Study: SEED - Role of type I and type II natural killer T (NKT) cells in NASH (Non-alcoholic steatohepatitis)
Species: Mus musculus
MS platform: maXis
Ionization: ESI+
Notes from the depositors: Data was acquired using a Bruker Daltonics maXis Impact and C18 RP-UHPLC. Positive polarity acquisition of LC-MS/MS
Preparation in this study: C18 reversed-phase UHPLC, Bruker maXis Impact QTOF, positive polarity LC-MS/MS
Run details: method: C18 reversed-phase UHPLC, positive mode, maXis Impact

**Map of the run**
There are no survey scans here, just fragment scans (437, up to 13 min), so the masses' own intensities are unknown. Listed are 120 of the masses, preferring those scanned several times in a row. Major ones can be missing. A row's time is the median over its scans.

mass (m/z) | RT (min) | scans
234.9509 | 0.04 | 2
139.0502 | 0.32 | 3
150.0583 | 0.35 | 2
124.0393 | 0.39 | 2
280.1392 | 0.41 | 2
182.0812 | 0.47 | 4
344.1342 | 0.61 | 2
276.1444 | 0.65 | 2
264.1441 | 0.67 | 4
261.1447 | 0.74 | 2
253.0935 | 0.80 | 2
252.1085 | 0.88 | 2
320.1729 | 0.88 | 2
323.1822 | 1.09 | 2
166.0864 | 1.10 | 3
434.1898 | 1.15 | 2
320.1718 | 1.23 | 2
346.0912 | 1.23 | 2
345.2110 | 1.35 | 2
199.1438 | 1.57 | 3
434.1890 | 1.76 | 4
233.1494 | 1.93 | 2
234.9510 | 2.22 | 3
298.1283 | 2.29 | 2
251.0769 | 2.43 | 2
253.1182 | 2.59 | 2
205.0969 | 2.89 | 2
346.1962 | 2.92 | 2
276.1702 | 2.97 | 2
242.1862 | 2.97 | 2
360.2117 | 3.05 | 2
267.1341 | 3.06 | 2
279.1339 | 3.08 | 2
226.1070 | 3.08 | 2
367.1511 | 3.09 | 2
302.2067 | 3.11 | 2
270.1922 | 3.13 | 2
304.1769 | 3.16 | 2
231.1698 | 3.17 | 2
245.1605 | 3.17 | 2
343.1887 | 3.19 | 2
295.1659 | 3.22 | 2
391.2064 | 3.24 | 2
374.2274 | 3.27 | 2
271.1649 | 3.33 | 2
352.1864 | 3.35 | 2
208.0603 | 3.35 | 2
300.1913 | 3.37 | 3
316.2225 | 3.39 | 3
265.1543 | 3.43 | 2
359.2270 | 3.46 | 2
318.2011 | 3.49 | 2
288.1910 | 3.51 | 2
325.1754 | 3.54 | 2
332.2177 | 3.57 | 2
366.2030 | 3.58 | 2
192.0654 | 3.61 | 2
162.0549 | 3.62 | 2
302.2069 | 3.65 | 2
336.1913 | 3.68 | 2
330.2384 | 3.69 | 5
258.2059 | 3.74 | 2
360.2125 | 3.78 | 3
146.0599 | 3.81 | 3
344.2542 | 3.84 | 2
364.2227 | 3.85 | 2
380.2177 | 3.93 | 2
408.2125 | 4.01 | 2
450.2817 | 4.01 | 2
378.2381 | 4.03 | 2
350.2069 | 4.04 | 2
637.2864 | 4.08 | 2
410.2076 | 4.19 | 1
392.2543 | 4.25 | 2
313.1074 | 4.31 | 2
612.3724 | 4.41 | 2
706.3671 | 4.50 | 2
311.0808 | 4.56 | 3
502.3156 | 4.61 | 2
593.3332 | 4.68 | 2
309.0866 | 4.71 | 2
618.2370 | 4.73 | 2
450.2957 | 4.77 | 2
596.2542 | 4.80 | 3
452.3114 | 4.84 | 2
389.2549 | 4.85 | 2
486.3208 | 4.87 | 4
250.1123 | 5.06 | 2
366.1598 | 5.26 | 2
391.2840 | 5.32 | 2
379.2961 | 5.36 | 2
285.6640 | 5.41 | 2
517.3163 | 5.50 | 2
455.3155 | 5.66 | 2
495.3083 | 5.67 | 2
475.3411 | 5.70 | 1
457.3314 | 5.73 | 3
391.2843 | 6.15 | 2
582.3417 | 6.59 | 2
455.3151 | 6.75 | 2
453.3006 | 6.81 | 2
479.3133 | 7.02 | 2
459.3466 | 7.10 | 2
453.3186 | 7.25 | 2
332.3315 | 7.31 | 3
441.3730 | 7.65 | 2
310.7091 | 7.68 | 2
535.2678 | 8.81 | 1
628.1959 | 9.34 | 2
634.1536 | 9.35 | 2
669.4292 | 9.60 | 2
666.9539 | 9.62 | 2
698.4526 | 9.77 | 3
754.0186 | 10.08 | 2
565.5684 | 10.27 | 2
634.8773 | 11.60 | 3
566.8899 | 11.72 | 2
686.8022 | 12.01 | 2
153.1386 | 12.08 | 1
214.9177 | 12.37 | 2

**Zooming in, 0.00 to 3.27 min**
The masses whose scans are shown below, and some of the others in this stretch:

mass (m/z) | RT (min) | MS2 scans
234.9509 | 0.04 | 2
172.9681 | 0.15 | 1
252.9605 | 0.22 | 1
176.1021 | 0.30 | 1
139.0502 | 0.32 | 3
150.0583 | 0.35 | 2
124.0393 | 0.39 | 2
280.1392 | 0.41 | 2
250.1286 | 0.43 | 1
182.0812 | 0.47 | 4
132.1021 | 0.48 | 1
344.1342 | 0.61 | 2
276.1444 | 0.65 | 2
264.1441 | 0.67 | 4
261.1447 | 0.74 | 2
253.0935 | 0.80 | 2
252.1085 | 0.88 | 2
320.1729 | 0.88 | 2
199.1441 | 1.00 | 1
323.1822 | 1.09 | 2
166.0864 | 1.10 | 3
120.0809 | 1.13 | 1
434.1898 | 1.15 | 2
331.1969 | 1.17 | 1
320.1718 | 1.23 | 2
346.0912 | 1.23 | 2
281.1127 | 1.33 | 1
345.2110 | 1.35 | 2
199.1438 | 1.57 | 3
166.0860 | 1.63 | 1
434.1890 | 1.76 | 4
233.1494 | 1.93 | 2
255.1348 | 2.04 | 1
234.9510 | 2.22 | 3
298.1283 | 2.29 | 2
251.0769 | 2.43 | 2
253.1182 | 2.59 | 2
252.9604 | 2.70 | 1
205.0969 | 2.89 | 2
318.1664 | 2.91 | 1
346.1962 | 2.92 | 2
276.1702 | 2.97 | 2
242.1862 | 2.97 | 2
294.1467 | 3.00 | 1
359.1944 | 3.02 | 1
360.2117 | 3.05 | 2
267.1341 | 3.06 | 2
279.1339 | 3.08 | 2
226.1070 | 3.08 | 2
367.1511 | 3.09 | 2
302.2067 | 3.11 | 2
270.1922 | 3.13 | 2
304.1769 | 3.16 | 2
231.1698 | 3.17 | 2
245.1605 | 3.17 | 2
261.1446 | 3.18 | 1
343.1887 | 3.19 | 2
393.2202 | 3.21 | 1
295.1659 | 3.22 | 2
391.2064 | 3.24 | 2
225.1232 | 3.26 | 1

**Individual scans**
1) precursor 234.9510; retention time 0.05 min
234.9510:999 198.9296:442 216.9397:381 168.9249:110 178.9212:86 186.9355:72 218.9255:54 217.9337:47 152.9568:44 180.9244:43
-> Reads as inorganic or metal-containing ion.

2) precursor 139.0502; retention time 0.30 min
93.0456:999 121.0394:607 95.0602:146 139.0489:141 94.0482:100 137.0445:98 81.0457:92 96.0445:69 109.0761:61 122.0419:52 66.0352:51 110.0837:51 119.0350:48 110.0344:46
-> Neutral losses: H2O to 121.0394, CO2 to 95.0602, CH2O2 to 93.0456. [M+H]+ of C6H6N2O2, probably Urocanic acid, O=C(O)C=Cc1cnc[nH]1. Likely class: Azoles.
Candidates for C6H6N2O2 [M+H]+, with the chance of each: Urocanic acid, O=C(O)C=Cc1cnc[nH]1 (81%); 2-(1H-pyrimidin-6-ylidene)acetic acid, O=C(O)C=C1C=CN=CN1 (6%); something else (13%)

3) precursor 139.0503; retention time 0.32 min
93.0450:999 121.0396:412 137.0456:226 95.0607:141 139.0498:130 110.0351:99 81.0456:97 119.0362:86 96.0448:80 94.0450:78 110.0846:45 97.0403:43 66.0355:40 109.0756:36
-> Neutral losses: H2O to 121.0396, CO2 to 95.0607, CH2O2 to 93.0450. Fragments: 121.0396 C6H5N2O+, 95.0607 C5H7N2+, 93.0450 C5H5N2+, 81.0456 C4H5N2+. [M+H]+ of C6H6N2O2, probably Urocanic acid, O=C(O)C=Cc1cnc[nH]1. Likely class: Azoles.
Candidates for C6H6N2O2 [M+H]+, with the chance of each: Urocanic acid, O=C(O)C=Cc1cnc[nH]1 (83%); 2-(1H-pyrimidin-6-ylidene)acetic acid, O=C(O)C=C1C=CN=CN1 (6%); something else (11%)

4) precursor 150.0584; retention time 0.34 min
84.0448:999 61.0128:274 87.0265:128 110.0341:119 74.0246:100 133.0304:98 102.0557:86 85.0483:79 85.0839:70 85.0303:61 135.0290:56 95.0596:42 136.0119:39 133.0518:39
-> The ion is C5H12NO2S+. Likely class: Carboxylic acids and derivatives. A better scan would help confirm this.

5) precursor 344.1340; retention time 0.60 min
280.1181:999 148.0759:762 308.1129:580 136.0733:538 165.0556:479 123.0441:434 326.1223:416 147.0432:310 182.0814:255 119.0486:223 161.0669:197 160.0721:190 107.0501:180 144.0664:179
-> Neutral losses: 2 H2O to 308.1129, CH2O2 + H2O to 280.1181, C6H10O5 to 182.0814. Fragments: 308.1129 C15H18NO6+, 280.1181 C14H18NO5+, 148.0759 C9H10NO+, 123.0441 C7H7O2+. [M+H]+ of C15H21NO8; probably N-Fructosyl tyrosine, O=C(O)C(Cc1ccc(O)cc1)NCC1(O)OC(CO)C(O)C1O or a near isomer. Likely class: Carboxylic acids and derivatives.
Candidates for C15H21NO8 [M+H]+, with the chance of each: N-(1-deoxy-fructopyranos-1-yl)-tyrosine betaine, O=C(O)C(Cc1ccc(O)cc1)NCC1(O)OCC(O)C(O)C1O (16%); N-Fructosyl tyrosine, O=C(O)C(Cc1ccc(O)cc1)NCC1(O)OC(CO)C(O)C1O (16%); O=C(O)C(Cc1ccc(O)cc1)NCC(=O)C(O)C(O)C(O)CO (4%); something else (64%)

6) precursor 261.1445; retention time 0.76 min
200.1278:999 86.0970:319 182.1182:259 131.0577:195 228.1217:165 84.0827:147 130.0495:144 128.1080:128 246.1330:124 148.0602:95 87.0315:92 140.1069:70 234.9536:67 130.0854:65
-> Ion formula probably C11H21N2O5+.

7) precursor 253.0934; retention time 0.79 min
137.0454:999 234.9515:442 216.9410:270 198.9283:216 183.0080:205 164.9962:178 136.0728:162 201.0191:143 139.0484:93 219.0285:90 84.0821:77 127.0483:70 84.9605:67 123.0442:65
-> The ion is C10H13N4O4+. A better scan would help confirm this. Some main peaks are unassigned, so the spectrum may be mixed.

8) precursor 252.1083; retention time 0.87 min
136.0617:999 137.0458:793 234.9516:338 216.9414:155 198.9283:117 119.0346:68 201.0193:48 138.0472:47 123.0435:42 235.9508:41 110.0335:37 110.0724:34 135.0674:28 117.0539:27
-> Tentatively Deoxyadenosine, Nc1ncnc2c1ncn2C1CC(O)C(CO)O1 (C10H13N5O3, [M+H]+).
Candidates for C10H13N5O3 [M+H]+, with the chance of each: Deoxyadenosine, Nc1ncnc2c1ncn2C1CC(O)C(CO)O1 (62%); cordycepin, Nc1ncnc2c1ncn2C1OC(CO)CC1O (5%); 5'-deoxyadenosine, CC1OC(n2cnc3c(N)ncnc32)C(O)C1O (4%); something else (29%)

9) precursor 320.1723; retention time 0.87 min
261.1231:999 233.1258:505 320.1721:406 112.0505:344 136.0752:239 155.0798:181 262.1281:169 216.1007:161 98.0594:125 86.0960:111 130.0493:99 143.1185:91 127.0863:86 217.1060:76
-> [M+H]+ of C15H21N5O3; a weak lead is N=C(N)NCCCC1NC(=O)C(Cc2ccc(O)cc2)NC1=O or something close to it.

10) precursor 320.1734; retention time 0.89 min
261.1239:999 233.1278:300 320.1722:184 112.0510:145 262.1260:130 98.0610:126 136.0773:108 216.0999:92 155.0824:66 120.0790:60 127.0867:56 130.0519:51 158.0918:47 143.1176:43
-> [M+H]+ of C15H21N5O3; a weak lead is N=C(N)NCCCC1NC(=O)C(Cc2ccc(O)cc2)NC1=O or something close to it.

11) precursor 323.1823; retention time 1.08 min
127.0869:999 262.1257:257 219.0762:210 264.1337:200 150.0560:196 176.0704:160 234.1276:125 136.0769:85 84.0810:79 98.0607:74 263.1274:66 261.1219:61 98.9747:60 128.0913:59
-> Fragment formulas: 219.0762 C11H11N2O3+, 127.0869 C6H11N2O+. Ion formula probably C14H23N6O3+.

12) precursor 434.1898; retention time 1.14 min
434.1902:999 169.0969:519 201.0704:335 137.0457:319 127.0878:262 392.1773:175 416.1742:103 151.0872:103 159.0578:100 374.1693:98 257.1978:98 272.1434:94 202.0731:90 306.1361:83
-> Neutral losses: C2H4O2 to 374.1693. C17H32N5O4S2+; most likely C17H31N5O4S2 as [M+H]+. No structure assigned. A better scan would help confirm this.

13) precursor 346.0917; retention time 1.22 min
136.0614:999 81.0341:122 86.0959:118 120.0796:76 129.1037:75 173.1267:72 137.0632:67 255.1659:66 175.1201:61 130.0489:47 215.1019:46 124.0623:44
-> Fragment formulas: 86.0959 C5H12N+, 81.0341 C5H5O+. C11H17N5O6P+; most likely C11H16N5O6P as [M+H]+. No structure assigned.
Candidates for C11H16N5O6P [M+H]+, with the chance of each: COC1CC(n2cnc3c(N)ncnc32)OC1COP(=O)(O)O (18%); COP(=O)(O)OCC1OC(n2cnc3c(N)ncnc32)CC1O (14%); something else (68%)

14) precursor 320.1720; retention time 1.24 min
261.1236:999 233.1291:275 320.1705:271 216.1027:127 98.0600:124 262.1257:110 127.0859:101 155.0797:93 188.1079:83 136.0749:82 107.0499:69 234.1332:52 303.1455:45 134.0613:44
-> [M+H]+ of C15H21N5O3; a weak lead is N=C(N)NCCCC1NC(=O)C(Cc2ccc(O)cc2)NC1=O or something close to it.

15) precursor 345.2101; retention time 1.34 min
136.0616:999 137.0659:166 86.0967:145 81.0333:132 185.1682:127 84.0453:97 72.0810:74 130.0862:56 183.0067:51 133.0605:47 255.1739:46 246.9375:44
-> By mass alone: 136.0616 C5H6N5+, 130.0862 C6H12NO2+, 86.0967 C5H12N+, 81.0333 C5H5O+, 72.0810 C4H10N+.

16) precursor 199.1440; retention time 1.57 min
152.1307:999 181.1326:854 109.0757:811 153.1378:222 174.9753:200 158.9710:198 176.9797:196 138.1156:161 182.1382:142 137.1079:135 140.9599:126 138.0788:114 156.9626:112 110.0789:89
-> Neutral losses: H2O to 181.1326, CH2O2 to 153.1378. Ion formula probably C10H19N2O2+. The call may need more than this one scan.

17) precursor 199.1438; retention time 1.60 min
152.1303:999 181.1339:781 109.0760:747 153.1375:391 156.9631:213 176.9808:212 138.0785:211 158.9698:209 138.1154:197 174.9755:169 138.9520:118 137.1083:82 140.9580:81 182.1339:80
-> Neutral losses: H2O to 181.1339, CH2O2 to 153.1375. Ion formula probably C10H19N2O2+. The call may need more than this one scan.

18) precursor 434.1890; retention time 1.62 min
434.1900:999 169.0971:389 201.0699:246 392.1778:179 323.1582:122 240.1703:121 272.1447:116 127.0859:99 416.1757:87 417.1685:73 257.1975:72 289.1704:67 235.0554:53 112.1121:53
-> Neutral losses: C2H2O to 392.1778. C17H32N5O4S2+; most likely C17H31N5O4S2 as [M+H]+. No structure assigned. A better scan would help confirm this.

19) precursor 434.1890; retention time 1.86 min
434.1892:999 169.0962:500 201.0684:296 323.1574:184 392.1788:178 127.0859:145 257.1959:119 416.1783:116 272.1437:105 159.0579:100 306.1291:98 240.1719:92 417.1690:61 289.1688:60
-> Neutral losses: H2O to 416.1783, C2H2O to 392.1788. C17H32N5O4S2+; most likely C17H31N5O4S2 as [M+H]+. No structure assigned. Likely class: Carboxylic acids and derivatives.

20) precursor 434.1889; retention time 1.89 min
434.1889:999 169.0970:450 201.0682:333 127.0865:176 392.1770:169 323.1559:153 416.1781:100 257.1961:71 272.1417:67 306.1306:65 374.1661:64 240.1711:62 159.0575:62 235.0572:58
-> Neutral losses: H2O to 416.1781. C17H32N5O4S2+; most likely C17H31N5O4S2 as [M+H]+. No structure assigned. A better scan would help confirm this.

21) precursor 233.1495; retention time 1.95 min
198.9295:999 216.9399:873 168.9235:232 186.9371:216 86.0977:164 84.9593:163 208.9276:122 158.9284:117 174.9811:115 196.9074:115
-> The ion is C10H21N2O4+. A better scan would help confirm this. Some main peaks are unassigned, so the spectrum may be mixed.

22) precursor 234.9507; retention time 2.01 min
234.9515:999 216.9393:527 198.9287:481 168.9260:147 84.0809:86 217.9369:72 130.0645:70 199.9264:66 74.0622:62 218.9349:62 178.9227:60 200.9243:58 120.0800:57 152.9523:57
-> Reads as inorganic or metal-containing ion.

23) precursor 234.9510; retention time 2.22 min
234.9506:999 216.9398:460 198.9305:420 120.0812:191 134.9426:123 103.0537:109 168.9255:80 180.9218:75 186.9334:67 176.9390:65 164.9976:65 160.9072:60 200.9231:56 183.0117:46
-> Reads as inorganic or metal-containing ion.

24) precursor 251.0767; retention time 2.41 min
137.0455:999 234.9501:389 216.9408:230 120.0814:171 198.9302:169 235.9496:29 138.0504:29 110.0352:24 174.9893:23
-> Ion formula probably C10H11N4O4+.
Candidates, with the chance of each: O=c1[nH]cnc2c1ncn2C1C=C(O)C(CO)O1 as [M+H]+ (in silico) (10%); Inosine, O=c1nc[nH]c2c1ncn2C1OC(CO)C(O)C1O as [M+H-H2O]+ (7%); O=c1[nH]cnc2c1ncn2C1OC(CO)=CC1O as [M+H]+ (7%); something else (76%)

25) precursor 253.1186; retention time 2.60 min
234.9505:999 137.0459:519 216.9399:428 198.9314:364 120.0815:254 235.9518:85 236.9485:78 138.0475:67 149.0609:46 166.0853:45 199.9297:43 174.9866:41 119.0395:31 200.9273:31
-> Ion formula probably C12H17N2O4+. Some main peaks are unassigned, so the spectrum may be mixed.

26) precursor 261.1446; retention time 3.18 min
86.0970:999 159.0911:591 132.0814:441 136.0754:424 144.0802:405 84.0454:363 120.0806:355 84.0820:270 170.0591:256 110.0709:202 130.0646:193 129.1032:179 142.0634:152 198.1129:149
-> Neutral losses: C5H8O4 to 129.1032. C11H21N2O5+; most likely C11H20N2O5 as [M+H]+. No structure assigned. Likely class: Carboxylic acids and derivatives. A better scan would help confirm this.
Candidates for C11H20N2O5 [M+H]+, with the chance of each: gamma-Glu-Ile, CCC(C)C(NC(=O)CCC(N)C(=O)O)C(=O)O (20%); gamma-Glutamylleucine, CC(C)CC(NC(=O)CCC(N)C(=O)O)C(=O)O (19%); Glu-Leu, CC(C)CC(NC(=O)C(N)CCC(=O)O)C(=O)O (5%); something else (56%)

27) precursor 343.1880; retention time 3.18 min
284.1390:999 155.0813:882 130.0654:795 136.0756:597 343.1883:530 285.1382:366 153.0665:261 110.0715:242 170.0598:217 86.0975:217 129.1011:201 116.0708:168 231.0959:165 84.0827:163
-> By mass alone: 155.0813 C7H11N2O2+, 153.0665 C7H9N2O2+, 136.0756 C8H10NO+, 130.0654 C9H8N+, 110.0715 C5H8N3+. Candidate ion formulas, none certain: C17H23N6O2+ 0.17.

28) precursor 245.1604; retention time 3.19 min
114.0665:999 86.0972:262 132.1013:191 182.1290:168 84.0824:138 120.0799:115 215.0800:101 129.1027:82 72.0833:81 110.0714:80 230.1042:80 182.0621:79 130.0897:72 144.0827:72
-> C10H21N4O3+; most likely C10H20N4O3 as [M+H]+. No structure assigned.
Candidates for C10H20N4O3 [M+H]+, with the chance of each: CCC(C)C(NC(=O)CN(C)C(=N)N)C(=O)O (8%); CC(C)CC(NC(=O)CN(C)C(=N)N)C(=O)O (7%); something else (85%)

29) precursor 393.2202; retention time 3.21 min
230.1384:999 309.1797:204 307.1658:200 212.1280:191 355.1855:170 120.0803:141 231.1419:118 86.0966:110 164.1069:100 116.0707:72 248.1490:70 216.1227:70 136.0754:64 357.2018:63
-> By mass alone: 164.1069 C10H14NO+, 136.0754 C8H10NO+, 116.0707 C5H10NO2+, 86.0966 C5H12N+.

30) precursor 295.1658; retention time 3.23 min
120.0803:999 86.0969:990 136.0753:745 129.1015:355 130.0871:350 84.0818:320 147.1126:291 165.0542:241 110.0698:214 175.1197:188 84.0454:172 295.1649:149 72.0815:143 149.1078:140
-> Neutral losses: C6H10O4 to 149.1078. Assigned ions: 136.0753 C8H10NO+, 86.0969 C5H12N+. [M+H]+ of C15H22N2O4; probably H-Leu-Tyr-OH, CC(C)CC(N)C(=O)NC(Cc1ccc(O)cc1)C(=O)O or a near isomer. Likely class: Carboxylic acids and derivatives.
Candidates for C15H22N2O4 [M+H]+, with the chance of each: H-Leu-Tyr-OH, CC(C)CC(N)C(=O)NC(Cc1ccc(O)cc1)C(=O)O (12%); 2-(6-aminohexanoylamino)-3-(4-hydroxyphenyl)propanoic acid, NCCCCCC(=O)NC(Cc1ccc(O)cc1)C(=O)O (5%); something else (83%)

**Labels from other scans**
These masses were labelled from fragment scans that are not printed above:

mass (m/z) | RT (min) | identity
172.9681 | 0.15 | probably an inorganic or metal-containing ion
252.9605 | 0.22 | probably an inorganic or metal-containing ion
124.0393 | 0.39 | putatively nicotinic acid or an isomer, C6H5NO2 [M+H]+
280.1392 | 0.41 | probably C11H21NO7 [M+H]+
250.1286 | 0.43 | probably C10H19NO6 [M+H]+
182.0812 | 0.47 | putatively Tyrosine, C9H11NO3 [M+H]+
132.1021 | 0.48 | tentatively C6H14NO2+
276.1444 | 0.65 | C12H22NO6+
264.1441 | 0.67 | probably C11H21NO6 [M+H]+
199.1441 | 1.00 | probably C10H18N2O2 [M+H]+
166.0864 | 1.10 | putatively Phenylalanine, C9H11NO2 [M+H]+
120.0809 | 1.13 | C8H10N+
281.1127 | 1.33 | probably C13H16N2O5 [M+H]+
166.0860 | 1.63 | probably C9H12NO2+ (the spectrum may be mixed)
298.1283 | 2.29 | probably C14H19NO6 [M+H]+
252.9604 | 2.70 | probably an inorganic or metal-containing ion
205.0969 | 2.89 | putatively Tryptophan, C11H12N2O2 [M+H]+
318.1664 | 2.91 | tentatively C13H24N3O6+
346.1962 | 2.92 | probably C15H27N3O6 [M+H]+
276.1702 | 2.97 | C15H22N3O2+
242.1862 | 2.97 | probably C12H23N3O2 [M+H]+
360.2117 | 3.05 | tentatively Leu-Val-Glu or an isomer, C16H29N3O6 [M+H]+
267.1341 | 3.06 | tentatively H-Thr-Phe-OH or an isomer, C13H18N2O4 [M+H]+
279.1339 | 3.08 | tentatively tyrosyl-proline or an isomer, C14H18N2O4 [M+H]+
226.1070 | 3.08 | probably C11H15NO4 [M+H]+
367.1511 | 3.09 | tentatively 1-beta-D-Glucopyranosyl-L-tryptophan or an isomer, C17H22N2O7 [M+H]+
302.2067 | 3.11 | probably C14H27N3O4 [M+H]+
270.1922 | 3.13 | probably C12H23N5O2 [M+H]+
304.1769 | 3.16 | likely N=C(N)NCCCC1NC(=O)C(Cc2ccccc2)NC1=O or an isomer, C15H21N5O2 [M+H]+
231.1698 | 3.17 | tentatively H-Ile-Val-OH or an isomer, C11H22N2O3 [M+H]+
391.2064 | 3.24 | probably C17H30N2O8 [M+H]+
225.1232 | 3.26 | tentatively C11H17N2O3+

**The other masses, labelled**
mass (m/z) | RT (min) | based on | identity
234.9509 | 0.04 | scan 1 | probably an inorganic or metal-containing ion
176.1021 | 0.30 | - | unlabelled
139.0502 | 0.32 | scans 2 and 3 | likely Urocanic acid, C6H6N2O2 [M+H]+
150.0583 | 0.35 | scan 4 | probably C5H12NO2S+
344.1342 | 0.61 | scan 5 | likely N-Fructosyl tyrosine or an isomer, C15H21NO8 [M+H]+
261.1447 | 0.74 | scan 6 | tentatively C11H21N2O5+
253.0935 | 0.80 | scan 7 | probably C10H13N4O4+ (the spectrum may be mixed)
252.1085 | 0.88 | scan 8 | tentatively Deoxyadenosine, C10H13N5O3 [M+H]+
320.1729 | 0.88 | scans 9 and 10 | tentatively N=C(N)NCCCC1NC(=O)C(Cc2ccc(O)cc2)NC1=O or an isomer, C15H21N5O3 [M+H]+
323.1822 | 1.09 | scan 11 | tentatively C14H23N6O3+
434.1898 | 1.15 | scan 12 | probably C17H31N5O4S2 [M+H]+
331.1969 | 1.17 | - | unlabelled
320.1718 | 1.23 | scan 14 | tentatively N=C(N)NCCCC1NC(=O)C(Cc2ccc(O)cc2)NC1=O or an isomer, C15H21N5O3 [M+H]+
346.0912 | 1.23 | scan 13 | probably C11H16N5O6P [M+H]+
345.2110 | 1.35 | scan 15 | unlabelled
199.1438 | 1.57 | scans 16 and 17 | tentatively C10H19N2O2+
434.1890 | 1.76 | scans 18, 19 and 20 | probably C17H31N5O4S2 [M+H]+
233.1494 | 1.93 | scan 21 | probably C10H21N2O4+ (the spectrum may be mixed)
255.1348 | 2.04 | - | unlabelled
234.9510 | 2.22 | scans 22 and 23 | probably an inorganic or metal-containing ion
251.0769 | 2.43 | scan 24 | tentatively C10H11N4O4+
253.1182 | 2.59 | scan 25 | tentatively C12H17N2O4+ (the spectrum may be mixed)
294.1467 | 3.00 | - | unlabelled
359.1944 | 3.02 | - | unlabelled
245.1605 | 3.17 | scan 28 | probably C10H20N4O3 [M+H]+
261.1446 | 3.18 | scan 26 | probably C11H20N2O5 [M+H]+
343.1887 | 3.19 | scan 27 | unlabelled
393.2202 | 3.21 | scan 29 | unlabelled
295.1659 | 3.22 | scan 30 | likely H-Leu-Tyr-OH or an isomer, C15H22N2O4 [M+H]+